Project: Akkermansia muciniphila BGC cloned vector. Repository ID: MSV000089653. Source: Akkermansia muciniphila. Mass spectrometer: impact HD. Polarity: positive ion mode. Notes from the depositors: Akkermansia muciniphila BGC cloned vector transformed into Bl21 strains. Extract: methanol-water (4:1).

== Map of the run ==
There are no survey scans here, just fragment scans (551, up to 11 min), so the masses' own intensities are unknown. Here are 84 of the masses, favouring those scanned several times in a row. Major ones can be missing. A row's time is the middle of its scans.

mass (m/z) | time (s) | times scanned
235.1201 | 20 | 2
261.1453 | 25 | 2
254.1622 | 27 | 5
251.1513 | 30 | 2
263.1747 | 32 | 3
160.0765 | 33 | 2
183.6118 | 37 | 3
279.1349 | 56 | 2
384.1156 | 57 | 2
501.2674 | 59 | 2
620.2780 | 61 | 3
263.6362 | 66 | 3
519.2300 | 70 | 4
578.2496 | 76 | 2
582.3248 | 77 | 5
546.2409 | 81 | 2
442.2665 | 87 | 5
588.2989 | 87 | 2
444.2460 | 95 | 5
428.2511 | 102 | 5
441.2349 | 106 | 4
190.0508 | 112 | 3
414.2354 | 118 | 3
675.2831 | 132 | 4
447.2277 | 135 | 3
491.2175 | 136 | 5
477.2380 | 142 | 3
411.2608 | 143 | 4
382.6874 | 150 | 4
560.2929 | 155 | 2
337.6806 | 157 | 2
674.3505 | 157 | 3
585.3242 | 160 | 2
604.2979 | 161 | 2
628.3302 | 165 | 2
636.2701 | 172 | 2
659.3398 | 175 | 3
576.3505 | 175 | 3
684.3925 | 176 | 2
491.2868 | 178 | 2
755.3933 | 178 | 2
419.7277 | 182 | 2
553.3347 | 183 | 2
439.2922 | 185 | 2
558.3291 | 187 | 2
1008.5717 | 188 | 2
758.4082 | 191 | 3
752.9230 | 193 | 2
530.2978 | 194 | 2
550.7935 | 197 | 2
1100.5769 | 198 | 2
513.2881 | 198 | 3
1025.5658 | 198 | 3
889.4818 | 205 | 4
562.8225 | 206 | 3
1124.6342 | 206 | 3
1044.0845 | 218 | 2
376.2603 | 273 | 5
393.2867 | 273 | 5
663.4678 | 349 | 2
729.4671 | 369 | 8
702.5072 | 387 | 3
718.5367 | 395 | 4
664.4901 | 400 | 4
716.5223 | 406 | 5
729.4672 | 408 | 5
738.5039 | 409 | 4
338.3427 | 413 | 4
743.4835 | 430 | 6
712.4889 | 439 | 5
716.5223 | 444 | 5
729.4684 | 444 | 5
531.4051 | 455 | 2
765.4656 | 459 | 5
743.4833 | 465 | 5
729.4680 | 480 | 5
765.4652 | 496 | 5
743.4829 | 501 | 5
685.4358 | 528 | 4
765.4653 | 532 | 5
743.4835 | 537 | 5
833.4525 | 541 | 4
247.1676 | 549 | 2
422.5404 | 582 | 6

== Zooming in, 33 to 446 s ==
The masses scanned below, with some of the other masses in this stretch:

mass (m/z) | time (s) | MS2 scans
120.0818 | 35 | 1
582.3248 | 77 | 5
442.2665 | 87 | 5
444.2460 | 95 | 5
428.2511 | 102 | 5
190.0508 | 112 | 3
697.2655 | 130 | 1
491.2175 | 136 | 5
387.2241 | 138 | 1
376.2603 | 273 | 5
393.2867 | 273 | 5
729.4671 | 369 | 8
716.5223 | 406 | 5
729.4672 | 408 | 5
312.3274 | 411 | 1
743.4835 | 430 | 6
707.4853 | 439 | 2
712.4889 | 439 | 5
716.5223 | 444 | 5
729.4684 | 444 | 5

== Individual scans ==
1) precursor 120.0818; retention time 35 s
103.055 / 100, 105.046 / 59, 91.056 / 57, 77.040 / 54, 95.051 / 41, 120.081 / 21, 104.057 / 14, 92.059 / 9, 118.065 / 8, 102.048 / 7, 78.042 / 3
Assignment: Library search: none. Formula: undetermined. Mass differences fit NH3 to 103.055. Fragments with one fitting formula: 118.065 C8H8N+, 103.055 C8H7+.

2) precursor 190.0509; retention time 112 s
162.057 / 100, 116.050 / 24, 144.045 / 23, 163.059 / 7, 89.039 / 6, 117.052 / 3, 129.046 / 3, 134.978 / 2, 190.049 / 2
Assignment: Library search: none. Formula: undetermined. Mass differences fit CO to 162.057, CH2O2 to 144.045, C2H2O3 to 116.050. Fragments with one fitting formula: 116.050 C8H6N+, 89.039 C7H5+.

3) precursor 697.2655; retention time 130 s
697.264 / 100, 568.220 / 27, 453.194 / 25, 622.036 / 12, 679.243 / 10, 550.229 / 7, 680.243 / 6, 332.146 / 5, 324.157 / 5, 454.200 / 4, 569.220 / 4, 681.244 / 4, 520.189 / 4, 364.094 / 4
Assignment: Likely formula C27H42N6O14 ([M+Na]+, ion C27H42N6NaO14+). This scan alone may not settle the call. Confidence 0.90.
Peak formulas, by exact mass:
697.264 C27H42N6NaO14+ (precursor)
680.243 C27H39N5NaO14+ (NH3 lost)

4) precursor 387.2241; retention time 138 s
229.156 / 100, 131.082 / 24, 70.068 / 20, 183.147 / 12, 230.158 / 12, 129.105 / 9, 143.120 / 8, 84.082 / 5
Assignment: Likely formula C17H30N4O6 ([M+H]+, ion C17H31N4O6+). Confidence 0.92. Likely class: Polypeptides. This scan alone may not settle the call.
Peak formulas, by exact mass:
229.156 C11H21N2O3+
131.082 C5H11N2O2+
84.082 C5H10N+

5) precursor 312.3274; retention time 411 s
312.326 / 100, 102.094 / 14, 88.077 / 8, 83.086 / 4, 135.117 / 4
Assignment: Ion formula C20H42NO+; adduct and structure open. This scan alone may not settle the call.

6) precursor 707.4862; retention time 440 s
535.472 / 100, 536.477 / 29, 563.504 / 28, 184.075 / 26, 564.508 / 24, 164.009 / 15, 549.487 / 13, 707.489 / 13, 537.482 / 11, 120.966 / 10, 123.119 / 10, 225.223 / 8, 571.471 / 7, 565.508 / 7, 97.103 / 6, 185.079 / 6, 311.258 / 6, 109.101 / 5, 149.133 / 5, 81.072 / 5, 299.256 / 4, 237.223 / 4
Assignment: Best ion formula, uncertain: C37H72O10P+.
Peak formulas, by exact mass:
707.489 C37H72O10P+ (precursor)
563.504 C36H67O4+
535.472 C34H63O4+
311.258 C19H35O3+
237.223 C16H29O+
149.133 C11H17+
109.101 C8H13+

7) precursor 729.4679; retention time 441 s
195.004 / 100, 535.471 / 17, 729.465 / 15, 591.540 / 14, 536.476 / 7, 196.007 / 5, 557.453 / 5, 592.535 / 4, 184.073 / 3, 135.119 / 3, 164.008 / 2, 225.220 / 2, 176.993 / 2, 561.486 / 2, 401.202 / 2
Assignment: Likely formula C37H71O10P ([M+Na]+, ion C37H71NaO10P+). Confidence 0.98. Likely class: Glycerophospholipids.
Peak formulas, by exact mass:
729.465 C37H71NaO10P+ (precursor)
535.471 C32H64NaO4+
195.004 C3H9NaO6P+

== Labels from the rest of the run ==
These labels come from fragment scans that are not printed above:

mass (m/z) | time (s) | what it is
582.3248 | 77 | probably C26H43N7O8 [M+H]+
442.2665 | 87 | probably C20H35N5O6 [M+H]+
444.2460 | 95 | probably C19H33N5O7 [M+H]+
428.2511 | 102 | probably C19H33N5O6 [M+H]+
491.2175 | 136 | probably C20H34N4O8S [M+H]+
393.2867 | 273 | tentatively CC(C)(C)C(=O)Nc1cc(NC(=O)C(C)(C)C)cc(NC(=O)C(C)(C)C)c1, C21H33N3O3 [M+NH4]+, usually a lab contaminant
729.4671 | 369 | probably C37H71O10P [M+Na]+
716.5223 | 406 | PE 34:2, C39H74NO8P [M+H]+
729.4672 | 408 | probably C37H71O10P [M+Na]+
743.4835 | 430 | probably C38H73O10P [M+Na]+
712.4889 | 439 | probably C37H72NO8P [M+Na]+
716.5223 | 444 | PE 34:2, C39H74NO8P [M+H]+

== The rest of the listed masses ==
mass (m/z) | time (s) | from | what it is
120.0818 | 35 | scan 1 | not assigned
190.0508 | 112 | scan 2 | not assigned
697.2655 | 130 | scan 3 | probably C27H42N6O14 [M+Na]+
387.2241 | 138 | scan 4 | probably C17H30N4O6 [M+H]+
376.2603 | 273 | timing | probably [M+H]+ of the molecule that gives 393.2867 (C21H33N3O3), usually a lab contaminant
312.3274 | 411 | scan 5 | probably C20H42NO+
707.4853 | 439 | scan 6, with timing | probably [M+H]+ of the molecule that gives 729.4684 (C37H71O10P)
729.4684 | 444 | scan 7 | probably C37H71O10P [M+Na]+

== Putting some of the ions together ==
- At 273 s, 2 masses probably come from one molecule, tentatively CC(C)(C)C(=O)Nc1cc(NC(=O)C(C)(C)C)cc(NC(=O)C(C)(C)C)c1 (C21H33N3O3), usually a lab contaminant: 393.2867 [M+NH4]+ and 376.2603 [M+H]+.
- At 444 s, 2 masses probably come from one molecule, C37H71O10P: 729.4684 [M+Na]+ and 707.4853 [M+H]+.